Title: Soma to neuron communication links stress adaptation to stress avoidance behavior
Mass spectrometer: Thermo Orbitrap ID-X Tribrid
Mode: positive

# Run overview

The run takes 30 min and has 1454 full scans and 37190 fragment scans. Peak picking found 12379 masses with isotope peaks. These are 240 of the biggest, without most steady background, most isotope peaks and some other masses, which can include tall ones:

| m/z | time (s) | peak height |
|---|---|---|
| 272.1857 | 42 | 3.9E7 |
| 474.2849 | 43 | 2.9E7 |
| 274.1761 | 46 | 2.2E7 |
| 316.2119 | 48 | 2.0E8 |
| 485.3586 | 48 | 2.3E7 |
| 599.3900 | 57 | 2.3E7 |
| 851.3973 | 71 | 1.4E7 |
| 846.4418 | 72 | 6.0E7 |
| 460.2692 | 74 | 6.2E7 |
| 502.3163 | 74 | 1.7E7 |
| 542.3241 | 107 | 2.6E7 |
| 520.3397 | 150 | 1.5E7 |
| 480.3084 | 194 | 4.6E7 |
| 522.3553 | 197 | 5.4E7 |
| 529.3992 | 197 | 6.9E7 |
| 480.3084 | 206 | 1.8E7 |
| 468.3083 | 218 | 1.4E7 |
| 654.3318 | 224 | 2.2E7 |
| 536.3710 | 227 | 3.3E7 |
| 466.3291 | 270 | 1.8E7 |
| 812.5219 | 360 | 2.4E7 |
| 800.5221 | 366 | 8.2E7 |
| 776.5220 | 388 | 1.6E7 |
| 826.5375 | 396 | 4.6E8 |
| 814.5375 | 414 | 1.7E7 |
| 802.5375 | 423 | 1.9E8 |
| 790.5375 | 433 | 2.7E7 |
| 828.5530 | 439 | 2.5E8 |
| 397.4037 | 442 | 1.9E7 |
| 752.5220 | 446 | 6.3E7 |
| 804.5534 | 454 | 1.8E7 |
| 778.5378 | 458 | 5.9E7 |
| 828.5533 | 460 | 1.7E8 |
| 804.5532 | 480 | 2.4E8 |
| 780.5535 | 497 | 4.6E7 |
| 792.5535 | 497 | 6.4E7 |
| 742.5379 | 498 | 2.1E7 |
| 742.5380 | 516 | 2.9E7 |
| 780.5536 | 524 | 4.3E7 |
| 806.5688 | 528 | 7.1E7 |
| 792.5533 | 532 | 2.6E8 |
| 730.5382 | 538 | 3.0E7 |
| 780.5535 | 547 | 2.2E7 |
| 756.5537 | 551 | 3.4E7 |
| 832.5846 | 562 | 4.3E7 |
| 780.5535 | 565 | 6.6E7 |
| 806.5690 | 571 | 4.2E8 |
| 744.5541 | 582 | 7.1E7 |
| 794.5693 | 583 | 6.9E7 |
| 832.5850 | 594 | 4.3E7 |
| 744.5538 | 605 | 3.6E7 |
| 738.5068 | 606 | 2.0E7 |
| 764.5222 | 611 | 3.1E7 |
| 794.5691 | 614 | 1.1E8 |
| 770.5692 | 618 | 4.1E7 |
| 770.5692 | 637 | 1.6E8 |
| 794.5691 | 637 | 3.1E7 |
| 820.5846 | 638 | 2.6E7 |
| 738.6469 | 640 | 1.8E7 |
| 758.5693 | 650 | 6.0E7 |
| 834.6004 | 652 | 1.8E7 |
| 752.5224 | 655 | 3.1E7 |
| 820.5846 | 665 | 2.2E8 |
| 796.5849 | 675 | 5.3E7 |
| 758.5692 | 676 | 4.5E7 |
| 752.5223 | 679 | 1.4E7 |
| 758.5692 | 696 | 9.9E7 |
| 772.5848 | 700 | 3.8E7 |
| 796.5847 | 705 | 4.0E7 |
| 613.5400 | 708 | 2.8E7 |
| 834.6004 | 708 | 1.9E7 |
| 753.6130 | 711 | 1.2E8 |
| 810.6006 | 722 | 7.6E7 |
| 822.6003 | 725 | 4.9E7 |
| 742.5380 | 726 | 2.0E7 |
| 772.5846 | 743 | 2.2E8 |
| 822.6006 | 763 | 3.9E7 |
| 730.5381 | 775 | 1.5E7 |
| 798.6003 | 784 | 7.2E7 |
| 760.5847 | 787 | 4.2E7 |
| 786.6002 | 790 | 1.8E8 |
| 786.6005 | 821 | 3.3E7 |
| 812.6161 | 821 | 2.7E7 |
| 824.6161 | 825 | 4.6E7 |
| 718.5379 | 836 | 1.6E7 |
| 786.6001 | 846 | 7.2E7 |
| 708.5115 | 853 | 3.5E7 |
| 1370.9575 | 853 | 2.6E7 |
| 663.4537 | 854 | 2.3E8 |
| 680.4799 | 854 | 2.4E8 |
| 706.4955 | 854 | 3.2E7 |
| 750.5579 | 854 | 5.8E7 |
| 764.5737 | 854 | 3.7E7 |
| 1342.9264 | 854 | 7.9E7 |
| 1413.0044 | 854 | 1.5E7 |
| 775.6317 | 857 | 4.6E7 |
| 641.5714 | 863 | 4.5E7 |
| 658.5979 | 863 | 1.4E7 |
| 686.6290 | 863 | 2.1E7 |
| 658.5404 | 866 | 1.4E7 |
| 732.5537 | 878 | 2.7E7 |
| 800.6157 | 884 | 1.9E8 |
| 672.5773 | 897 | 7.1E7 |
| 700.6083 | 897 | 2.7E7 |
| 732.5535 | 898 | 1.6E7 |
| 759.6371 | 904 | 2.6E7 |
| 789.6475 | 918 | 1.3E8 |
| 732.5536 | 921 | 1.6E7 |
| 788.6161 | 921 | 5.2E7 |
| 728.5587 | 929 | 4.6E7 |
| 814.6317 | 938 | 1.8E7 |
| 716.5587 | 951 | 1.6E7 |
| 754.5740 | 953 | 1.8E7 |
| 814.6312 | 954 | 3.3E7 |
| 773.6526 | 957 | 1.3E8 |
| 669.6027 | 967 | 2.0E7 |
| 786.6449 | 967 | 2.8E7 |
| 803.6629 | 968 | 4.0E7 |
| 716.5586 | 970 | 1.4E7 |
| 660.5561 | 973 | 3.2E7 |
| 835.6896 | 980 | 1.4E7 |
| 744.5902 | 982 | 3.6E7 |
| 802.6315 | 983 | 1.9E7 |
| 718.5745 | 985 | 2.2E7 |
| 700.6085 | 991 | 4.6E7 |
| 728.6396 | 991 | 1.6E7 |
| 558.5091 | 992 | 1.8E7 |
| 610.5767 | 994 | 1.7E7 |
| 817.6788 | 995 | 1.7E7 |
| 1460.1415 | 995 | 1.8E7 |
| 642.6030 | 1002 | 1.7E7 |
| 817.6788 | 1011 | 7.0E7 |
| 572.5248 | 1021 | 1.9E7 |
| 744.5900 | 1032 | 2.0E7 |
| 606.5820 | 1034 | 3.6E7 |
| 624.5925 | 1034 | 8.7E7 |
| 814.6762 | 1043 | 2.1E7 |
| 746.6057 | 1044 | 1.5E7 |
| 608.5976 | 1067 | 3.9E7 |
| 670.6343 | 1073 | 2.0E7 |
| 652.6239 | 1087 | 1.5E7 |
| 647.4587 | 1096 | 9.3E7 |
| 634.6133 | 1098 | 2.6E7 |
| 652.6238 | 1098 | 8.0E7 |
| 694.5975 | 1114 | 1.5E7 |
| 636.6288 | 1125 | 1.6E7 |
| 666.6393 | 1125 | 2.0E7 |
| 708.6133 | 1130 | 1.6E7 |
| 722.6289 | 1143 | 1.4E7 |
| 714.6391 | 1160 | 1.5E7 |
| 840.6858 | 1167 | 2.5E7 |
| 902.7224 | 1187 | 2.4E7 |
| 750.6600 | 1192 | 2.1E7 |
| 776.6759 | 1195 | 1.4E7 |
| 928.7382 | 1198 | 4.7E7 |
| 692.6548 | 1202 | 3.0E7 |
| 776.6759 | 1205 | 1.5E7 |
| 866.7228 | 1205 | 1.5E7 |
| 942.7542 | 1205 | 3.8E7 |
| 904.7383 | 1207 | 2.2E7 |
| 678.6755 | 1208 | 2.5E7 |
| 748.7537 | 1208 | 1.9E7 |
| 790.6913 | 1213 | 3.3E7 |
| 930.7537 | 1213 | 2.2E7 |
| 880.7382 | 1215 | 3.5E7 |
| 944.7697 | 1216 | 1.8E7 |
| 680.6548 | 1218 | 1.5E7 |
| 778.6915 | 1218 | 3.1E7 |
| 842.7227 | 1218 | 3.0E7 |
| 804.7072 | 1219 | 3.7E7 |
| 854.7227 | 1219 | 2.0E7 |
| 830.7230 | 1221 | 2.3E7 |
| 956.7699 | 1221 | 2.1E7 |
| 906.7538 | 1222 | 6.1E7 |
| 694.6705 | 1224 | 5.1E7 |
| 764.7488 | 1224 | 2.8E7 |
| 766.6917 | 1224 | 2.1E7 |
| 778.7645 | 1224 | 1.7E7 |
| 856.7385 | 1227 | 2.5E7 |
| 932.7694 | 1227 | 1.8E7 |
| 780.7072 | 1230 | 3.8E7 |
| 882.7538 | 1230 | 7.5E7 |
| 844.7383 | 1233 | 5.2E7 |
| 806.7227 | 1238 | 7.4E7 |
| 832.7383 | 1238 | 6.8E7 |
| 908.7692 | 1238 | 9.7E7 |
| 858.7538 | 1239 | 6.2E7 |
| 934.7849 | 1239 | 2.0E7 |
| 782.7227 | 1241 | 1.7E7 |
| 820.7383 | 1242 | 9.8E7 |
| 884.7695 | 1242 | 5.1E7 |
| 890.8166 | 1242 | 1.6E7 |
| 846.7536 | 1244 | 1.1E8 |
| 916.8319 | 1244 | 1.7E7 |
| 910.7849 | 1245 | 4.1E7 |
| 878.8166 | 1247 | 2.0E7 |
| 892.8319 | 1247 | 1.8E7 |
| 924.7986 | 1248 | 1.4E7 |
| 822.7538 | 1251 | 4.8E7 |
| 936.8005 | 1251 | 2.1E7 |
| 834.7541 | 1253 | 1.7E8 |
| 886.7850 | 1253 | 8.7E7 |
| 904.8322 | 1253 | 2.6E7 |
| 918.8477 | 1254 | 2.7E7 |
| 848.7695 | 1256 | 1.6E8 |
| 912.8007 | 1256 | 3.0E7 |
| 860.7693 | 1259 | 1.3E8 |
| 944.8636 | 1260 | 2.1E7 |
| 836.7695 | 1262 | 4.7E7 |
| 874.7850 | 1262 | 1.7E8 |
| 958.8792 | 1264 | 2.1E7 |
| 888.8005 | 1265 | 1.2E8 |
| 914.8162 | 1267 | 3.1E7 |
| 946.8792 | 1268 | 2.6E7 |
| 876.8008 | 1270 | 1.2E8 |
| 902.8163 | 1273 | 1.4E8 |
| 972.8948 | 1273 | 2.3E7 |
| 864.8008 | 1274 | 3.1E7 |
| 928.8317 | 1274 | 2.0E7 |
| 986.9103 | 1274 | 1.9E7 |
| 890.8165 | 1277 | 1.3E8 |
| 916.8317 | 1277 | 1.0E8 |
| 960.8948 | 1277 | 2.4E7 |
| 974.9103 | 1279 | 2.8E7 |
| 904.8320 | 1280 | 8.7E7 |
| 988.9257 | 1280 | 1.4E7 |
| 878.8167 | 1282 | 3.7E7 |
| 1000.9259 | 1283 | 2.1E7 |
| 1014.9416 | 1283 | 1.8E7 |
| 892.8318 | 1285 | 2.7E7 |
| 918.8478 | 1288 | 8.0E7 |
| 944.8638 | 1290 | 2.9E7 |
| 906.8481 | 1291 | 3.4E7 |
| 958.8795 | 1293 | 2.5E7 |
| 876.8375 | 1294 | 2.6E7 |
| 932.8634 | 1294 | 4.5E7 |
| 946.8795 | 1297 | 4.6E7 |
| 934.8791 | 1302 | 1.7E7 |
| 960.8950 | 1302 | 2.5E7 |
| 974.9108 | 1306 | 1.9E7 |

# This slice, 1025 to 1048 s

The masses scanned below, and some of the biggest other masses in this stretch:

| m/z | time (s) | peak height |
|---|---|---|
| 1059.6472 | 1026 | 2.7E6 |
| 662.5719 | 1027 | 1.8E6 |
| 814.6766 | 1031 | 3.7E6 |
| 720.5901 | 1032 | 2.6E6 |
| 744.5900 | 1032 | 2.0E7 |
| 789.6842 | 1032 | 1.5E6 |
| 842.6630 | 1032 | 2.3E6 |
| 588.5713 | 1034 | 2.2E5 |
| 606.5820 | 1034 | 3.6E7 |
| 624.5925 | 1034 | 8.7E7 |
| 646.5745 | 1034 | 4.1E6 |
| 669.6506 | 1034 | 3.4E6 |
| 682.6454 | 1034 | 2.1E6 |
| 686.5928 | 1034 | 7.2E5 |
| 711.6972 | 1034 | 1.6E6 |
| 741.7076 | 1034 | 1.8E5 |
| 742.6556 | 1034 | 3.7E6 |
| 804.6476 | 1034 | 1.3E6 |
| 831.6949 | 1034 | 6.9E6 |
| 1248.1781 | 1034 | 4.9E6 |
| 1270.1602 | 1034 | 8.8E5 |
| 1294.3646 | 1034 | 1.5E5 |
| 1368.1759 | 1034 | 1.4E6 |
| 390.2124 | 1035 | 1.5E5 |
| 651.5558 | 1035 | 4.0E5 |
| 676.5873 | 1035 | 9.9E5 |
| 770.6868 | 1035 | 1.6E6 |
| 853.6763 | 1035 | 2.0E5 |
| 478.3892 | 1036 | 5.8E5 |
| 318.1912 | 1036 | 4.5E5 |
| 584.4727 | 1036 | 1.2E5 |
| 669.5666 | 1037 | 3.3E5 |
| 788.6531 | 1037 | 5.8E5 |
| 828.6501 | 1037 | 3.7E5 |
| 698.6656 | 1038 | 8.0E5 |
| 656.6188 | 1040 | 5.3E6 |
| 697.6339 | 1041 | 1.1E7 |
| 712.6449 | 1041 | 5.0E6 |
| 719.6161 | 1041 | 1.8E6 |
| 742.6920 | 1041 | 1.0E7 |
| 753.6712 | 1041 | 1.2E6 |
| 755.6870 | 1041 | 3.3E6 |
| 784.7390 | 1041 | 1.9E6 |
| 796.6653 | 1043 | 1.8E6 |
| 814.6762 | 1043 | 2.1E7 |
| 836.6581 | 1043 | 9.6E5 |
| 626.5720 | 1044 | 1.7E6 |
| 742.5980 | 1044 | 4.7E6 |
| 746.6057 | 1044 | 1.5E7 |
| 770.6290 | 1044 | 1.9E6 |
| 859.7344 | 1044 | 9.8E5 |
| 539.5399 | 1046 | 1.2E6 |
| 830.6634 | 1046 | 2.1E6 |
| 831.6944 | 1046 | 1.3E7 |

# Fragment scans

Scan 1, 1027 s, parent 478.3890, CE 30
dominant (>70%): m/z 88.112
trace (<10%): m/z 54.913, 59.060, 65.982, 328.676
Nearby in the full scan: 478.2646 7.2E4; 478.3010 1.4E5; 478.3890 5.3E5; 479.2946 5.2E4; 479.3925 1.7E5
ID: Ion formula C29H52NO4+; adduct and structure open. Class: Steroids and steroid derivatives.
Peaks: 88.112 = C5H14N+

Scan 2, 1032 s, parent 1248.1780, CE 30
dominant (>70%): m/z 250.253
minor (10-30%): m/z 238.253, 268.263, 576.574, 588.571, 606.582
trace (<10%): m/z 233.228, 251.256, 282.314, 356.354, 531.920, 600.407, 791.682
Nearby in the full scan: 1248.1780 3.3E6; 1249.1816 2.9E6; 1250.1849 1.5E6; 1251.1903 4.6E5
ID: Ion formula C78H155N2O8+; adduct and structure open.
Peaks: 238.253 = C16H32N+; 250.253 = C17H32N+; 268.263 = C17H34NO+

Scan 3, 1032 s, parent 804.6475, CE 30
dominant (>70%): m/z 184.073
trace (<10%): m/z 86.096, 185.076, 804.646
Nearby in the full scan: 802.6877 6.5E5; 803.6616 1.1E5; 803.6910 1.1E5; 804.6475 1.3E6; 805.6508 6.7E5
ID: Likely formula C45H90NO8P ([M+H]+, ion C45H91NO8P+). Class: Glycerophospholipids.
Peaks: 184.073 = C5H15NO4P+; 804.646 = precursor

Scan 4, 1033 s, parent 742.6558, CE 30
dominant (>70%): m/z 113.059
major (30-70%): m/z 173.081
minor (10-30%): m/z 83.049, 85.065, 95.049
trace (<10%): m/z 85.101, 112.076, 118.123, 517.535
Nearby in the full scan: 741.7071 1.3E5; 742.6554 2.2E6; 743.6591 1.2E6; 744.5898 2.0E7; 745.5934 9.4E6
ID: Best formula C44H87NO7 as [M+H]+; not identified further.
Peaks: 83.049 = C5H7O+; 85.065 = C5H9O+; 95.049 = C6H7O+; 113.059 = C6H9O2+; 118.123 = C6H16NO+; 173.081 = C8H13O4+

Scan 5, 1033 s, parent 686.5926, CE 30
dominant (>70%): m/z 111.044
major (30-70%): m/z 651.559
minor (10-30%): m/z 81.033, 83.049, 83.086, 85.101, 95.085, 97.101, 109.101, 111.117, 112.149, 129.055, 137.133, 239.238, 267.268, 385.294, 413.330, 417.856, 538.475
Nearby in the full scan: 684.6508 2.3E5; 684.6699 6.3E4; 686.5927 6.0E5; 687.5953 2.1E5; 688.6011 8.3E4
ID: Likely formula C40H76O7 ([M+NH4]+, ion C40H80NO7+).
Chance of each structure for C40H76O7 [M+NH4]+: CCCCCCCCCCCCCCCCCC(=O)OCC(OC(=O)CCCCCCCCCCCCCCC)C1OCC(O)C1O (in silico), p=5%; CCCCCCCCCCCCCCCCCC(=O)OC(COC(=O)CCCCCCCCCCCCCCC)C1OCC(O)C1O (in silico), p=4%; CCCCCCCCCCCCCCCCCC(=O)OCC(O)C1OCC(OC(=O)CCCCCCCCCCCCCCC)C1O, p=4%; other, p=87%
Peaks: 81.033 = C5H5O+; 83.049 = C5H7O+; 83.086 = C6H11+; 85.101 = C6H13+; 95.085 = C7H11+; 97.101 = C7H13+; 109.101 = C8H13+; 111.044 = C6H7O2+; 111.117 = C8H15+; 129.055 = C6H9O3+; 137.133 = C10H17+; 267.268 = C18H35O+; 385.294 = C22H41O5+; 538.475 = C37H62O2+•

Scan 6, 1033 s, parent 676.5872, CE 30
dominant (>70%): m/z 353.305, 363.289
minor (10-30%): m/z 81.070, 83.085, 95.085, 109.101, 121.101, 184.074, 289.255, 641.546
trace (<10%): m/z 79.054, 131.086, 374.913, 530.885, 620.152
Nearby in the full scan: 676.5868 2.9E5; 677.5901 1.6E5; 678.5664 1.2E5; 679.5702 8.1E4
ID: Lipid: DG 19:1_20:3 (C42H74O5, [M+NH4]+). Double-bond positions are not determined.
Peaks: 79.054 = C6H7+; 81.070 = C6H9+; 83.085 = C6H11+; 95.085 = C7H11+; 109.101 = C8H13+; 121.101 = C9H13+; 131.086 = C10H11+; 353.305 = C22H41O3+; 363.289 = C23H39O3+

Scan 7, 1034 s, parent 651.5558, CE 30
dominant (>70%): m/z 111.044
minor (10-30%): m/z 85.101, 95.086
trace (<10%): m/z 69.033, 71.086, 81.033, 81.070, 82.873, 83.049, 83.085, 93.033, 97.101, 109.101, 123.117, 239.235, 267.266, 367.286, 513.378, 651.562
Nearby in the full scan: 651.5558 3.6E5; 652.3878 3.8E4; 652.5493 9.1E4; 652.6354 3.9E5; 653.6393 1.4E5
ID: Elutes with scan 5, and the two masses fit one molecule, C40H76O7, as [M+NH4]+ there and [M+H-H2O]+ here. That would make the ion C40H75O6+.
Peaks: 69.033 = C4H5O+; 71.086 = C5H11+; 81.033 = C5H5O+; 81.070 = C6H9+; 83.049 = C5H7O+; 83.085 = C6H11+; 85.101 = C6H13+; 93.033 = C6H5O+; 95.086 = C7H11+; 97.101 = C7H13+; 109.101 = C8H13+; 111.044 = C6H7O2+; 123.117 = C9H15+; 651.562 = precursor

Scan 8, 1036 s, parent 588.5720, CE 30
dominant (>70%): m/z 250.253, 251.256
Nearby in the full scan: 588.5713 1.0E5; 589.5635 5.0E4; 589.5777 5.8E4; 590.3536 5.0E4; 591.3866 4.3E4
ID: [M+H-H2O]+ of Cer 39:2;O2, C39H75NO3.
Peaks: 250.253 = C17H32N+

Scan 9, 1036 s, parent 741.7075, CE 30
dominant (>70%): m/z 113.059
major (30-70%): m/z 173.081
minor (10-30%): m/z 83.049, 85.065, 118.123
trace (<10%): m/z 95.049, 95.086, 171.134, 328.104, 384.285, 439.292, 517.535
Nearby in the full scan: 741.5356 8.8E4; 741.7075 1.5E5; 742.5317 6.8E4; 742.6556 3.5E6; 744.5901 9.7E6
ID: Precursor ion composition C45H93N2O5+; no structure assigned.
Peaks: 83.049 = C5H7O+; 85.065 = C5H9O+; 95.049 = C6H7O+; 95.086 = C7H11+; 113.059 = C6H9O2+; 118.123 = C6H16NO+; 173.081 = C8H13O4+

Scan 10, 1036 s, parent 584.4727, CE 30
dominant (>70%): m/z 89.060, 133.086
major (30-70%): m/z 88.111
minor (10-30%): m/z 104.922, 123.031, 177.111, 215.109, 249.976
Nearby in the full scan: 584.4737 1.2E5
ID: Ion formula C30H66NO9+; adduct and structure open. Class: Organooxygen compounds.
Peaks: 89.060 = C4H9O2+; 133.086 = C6H13O3+; 177.111 = C8H17O4+

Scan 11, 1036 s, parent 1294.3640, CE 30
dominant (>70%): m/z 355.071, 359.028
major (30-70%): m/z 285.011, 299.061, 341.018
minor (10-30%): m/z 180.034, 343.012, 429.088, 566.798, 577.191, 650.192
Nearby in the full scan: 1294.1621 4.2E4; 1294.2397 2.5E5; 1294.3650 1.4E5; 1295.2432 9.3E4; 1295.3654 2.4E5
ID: Likely siloxane background ion. This scan alone may not settle the call. The spectrum may be mixed.

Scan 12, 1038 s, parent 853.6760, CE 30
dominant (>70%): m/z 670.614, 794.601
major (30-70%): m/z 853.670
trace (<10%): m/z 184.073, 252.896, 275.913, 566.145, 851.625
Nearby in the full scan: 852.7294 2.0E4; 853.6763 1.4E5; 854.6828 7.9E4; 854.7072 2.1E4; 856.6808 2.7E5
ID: [M+Na]+ of SM 42:1;O3, C47H95N2O7P.
Peaks: 794.601 = C44H86NNaO7P+ loss of C3H9N; 853.670 = precursor

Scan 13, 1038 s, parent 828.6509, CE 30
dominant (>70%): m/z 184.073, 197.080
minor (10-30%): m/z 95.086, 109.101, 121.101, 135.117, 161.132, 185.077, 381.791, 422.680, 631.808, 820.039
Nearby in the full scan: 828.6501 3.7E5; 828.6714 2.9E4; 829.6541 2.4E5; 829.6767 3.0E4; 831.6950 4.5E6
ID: By mass alone: 161.132 C12H17+, 135.117 C10H15+, 121.101 C9H13+, 109.101 C8H13+, 95.086 C7H11+. Formula: undetermined. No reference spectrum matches.

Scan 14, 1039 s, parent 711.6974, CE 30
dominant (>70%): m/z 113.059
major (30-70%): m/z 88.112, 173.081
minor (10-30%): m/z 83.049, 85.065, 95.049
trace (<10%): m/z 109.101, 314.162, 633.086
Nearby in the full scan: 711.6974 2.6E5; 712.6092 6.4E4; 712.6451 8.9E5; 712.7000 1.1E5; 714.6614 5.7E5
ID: Formula only (level 4): ion C44H91N2O4+; adduct uncertain.
Peaks: 83.049 = C5H7O+; 85.065 = C5H9O+; 88.112 = C5H14N+; 95.049 = C6H7O+; 109.101 = C8H13+; 113.059 = C6H9O2+; 173.081 = C8H13O4+

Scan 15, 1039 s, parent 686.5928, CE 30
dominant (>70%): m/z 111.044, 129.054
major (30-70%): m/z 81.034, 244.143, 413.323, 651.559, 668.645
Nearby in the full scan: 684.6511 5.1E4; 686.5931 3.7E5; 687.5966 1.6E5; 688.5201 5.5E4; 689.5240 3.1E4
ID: Likely formula C40H76O7 ([M+NH4]+, ion C40H80NO7+).
Chance of each structure for C40H76O7 [M+NH4]+: CCCCCCCCCCCCCCCCCC(=O)OCC(OC(=O)CCCCCCCCCCCCCCC)C1OCC(O)C1O (in silico), p=5%; CCCCCCCCCCCCCCCCCC(=O)OC1C(O)COC1C(CO)OC(=O)CCCCCCCCCCCCCCC, p=5%; CCCCCCCCCCCCCCCCCC(=O)OC(COC(=O)CCCCCCCCCCCCCCC)C1OCC(O)C1O (in silico), p=5%; CCCCCCCCCCCCCCCCCC(=O)OCC(O)C1OCC(OC(=O)CCCCCCCCCCCCCCC)C1O, p=4%; CCCCCCCCCCCCCCCCCC(=O)OC(CO)C1OCC(O)C1OC(=O)CCCCCCCCCCCCCCC, p=4%; other, p=77%
Peaks: 81.034 = C5H5O+; 111.044 = C6H7O2+; 129.054 = C6H9O3+

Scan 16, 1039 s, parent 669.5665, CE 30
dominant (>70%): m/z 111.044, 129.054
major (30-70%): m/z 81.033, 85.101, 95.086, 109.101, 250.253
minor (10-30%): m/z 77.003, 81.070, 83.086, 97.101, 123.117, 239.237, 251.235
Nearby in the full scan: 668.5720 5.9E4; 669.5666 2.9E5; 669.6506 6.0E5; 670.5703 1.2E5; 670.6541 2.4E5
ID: Appears at about the same time as scan 5, and together they fit one molecule, C40H76O7, as [M+NH4]+ there and [M+H]+ here. So this ion is probably C40H77O7+.
Peaks: 81.033 = C5H5O+; 81.070 = C6H9+; 83.086 = C6H11+; 85.101 = C6H13+; 95.086 = C7H11+; 97.101 = C7H13+; 109.101 = C8H13+; 111.044 = C6H7O2+; 123.117 = C9H15+; 129.054 = C6H9O3+; 239.237 = C16H31O+

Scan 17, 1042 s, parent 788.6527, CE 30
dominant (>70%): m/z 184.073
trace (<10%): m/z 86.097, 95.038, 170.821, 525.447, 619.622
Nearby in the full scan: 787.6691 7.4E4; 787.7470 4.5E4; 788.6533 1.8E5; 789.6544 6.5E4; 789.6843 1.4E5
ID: ether phosphatidylcholine; PC O-37:1; C45H90NO7P; [M+H]+.
Peaks: 184.073 = C5H15NO4P+

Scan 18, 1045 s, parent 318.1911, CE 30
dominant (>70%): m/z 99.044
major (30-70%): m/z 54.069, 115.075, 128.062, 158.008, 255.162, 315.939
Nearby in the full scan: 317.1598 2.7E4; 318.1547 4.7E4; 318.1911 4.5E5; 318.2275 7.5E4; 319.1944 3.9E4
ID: Ion formula C15H28NO6+; adduct and structure open. This scan alone may not settle the call.
Peaks: 99.044 = C5H7O2+; 115.075 = C6H11O2+; 128.062 = C10H8+•; 158.008 = C5H4NO5+

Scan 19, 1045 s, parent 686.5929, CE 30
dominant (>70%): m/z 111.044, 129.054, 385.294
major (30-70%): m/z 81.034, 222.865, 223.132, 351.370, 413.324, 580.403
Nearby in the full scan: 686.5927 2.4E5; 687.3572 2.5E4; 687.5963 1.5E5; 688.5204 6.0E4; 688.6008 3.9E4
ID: Likely formula C40H76O7 ([M+NH4]+, ion C40H80NO7+).
Chance of each structure for C40H76O7 [M+NH4]+: CCCCCCCCCCCCCCCCCC(=O)OCC(OC(=O)CCCCCCCCCCCCCCC)C1OCC(O)C1O (in silico), p=5%; CCCCCCCCCCCCCCCCCC(=O)OC1C(O)COC1C(CO)OC(=O)CCCCCCCCCCCCCCC, p=5%; CCCCCCCCCCCCCCCCCC(=O)OC(COC(=O)CCCCCCCCCCCCCCC)C1OCC(O)C1O (in silico), p=5%; CCCCCCCCCCCCCCCCCC(=O)OCC(O)C1OCC(OC(=O)CCCCCCCCCCCCCCC)C1O, p=4%; CCCCCCCCCCCCCCCCCC(=O)OC(CO)C1OCC(O)C1OC(=O)CCCCCCCCCCCCCCC, p=4%; other, p=77%
Peaks: 81.034 = C5H5O+; 111.044 = C6H7O2+; 129.054 = C6H9O3+; 223.132 = C13H19O3+; 385.294 = C22H41O5+; 413.324 = C24H45O5+

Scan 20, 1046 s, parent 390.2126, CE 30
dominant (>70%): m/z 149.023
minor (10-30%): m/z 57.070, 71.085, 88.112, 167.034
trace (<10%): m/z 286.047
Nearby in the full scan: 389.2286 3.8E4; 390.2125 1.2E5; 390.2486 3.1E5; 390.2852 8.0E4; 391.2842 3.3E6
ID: By mass alone: 88.112 C5H14N+, 71.085 C5H11+, 57.070 C4H9+. Formula: undetermined. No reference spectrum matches. The spectrum may be mixed.

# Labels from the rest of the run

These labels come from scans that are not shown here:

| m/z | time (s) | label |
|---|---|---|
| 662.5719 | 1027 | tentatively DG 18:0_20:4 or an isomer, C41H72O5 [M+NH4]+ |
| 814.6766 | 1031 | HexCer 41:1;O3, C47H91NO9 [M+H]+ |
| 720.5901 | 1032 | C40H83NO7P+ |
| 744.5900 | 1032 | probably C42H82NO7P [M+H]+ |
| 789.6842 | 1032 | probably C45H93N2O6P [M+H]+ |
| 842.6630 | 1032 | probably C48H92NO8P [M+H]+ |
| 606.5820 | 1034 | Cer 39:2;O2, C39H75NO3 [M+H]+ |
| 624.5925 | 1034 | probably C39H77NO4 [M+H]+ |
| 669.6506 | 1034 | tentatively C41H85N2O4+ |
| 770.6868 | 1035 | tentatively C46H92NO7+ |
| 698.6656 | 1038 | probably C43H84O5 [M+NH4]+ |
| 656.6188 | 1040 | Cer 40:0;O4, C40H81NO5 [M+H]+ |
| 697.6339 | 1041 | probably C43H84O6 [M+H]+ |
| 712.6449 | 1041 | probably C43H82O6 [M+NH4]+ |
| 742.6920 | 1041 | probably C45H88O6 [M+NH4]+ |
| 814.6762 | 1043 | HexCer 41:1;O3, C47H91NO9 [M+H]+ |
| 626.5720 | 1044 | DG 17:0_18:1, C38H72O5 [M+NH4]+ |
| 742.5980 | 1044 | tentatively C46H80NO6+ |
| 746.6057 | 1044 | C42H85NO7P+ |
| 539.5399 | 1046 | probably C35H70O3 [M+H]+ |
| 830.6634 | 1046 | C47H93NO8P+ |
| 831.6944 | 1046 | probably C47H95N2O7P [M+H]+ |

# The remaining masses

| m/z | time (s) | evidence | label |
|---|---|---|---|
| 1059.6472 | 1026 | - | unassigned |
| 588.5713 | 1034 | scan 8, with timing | probably [M+H-H2O]+ of the molecule that gives 606.5820 (Cer 39:2;O2) |
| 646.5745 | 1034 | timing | probably [M+Na]+ of the molecule that gives 624.5925 (C39H77NO4) |
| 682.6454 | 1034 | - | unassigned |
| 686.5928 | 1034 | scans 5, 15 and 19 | probably C40H76O7 [M+NH4]+ |
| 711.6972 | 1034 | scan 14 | C44H91N2O4+ |
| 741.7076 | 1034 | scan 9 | C45H93N2O5+ |
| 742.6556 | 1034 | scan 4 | probably C44H87NO7 [M+H]+ |
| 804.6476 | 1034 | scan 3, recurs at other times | probably C45H90NO8P [M+H]+ (perhaps background, or a peak's tail) |
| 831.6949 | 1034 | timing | probably [M+H]+ of the molecule that gives 853.6763 (SM 42:1;O3) |
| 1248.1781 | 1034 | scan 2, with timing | probably [2M+H]+ of the molecule that gives 624.5925 (C39H77NO4) |
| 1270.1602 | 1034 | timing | probably [2M+Na]+ of the molecule that gives 624.5925 (C39H77NO4) |
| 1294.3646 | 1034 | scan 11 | probably a siloxane background ion |
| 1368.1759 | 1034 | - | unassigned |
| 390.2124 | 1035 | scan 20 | unassigned |
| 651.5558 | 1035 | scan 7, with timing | probably [M+H-H2O]+ of the molecule that gives 686.5928 (C40H76O7) |
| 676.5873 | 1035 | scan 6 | DG 19:1_20:3, C42H74O5 [M+NH4]+ |
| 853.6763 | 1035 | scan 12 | SM 42:1;O3, C47H95N2O7P [M+Na]+ |
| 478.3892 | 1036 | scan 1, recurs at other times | C29H52NO4+ (perhaps background, or a peak's tail) |
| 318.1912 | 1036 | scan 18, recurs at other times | probably C15H28NO6+ (perhaps background, or a peak's tail) |
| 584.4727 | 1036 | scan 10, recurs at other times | C30H66NO9+ (perhaps background, or a peak's tail) |
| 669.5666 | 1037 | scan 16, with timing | probably [M+H]+ of the molecule that gives 686.5928 (C40H76O7) |
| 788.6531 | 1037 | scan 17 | PC O-37:1, C45H90NO7P [M+H]+ |
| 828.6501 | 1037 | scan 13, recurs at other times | unassigned (perhaps background, or a peak's tail) |
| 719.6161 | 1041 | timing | probably [M+Na]+ of the molecule that gives 697.6339 (C43H84O6) |
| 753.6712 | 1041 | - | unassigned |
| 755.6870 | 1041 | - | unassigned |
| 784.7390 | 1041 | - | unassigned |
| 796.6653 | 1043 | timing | probably [M+H-H2O]+ of the molecule that gives 814.6762 (HexCer 41:1;O3) |
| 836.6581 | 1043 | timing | probably [M+Na]+ of the molecule that gives 814.6762 (HexCer 41:1;O3) |
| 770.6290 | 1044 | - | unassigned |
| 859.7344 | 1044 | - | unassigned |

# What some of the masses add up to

- At 1034 s, 2 masses probably come from one molecule, Cer 39:2;O2 (C39H75NO3): 606.5820 [M+H]+ and 588.5713 [M+H-H2O]+.
- At 1034 s, 3 masses probably come from one molecule, C40H76O7: 686.5928 [M+NH4]+, 669.5666 [M+H]+ and 651.5558 [M+H-H2O]+.
- At 1034 s, 4 masses probably come from one molecule, C39H77NO4: 624.5925 [M+H]+, 646.5745 [M+Na]+, 1248.1781 [2M+H]+ and 1270.1602 [2M+Na]+.
- At 1035 s, 2 masses probably come from one molecule, SM 42:1;O3 (C47H95N2O7P): 853.6763 [M+Na]+ and 831.6949 [M+H]+.
- At 1041 s, 2 masses probably come from one molecule, C43H84O6: 697.6339 [M+H]+ and 719.6161 [M+Na]+.
- At 1043 s, 3 masses probably come from one molecule, HexCer 41:1;O3 (C47H91NO9): 814.6762 [M+H]+, 836.6581 [M+Na]+ and 796.6653 [M+H-H2O]+.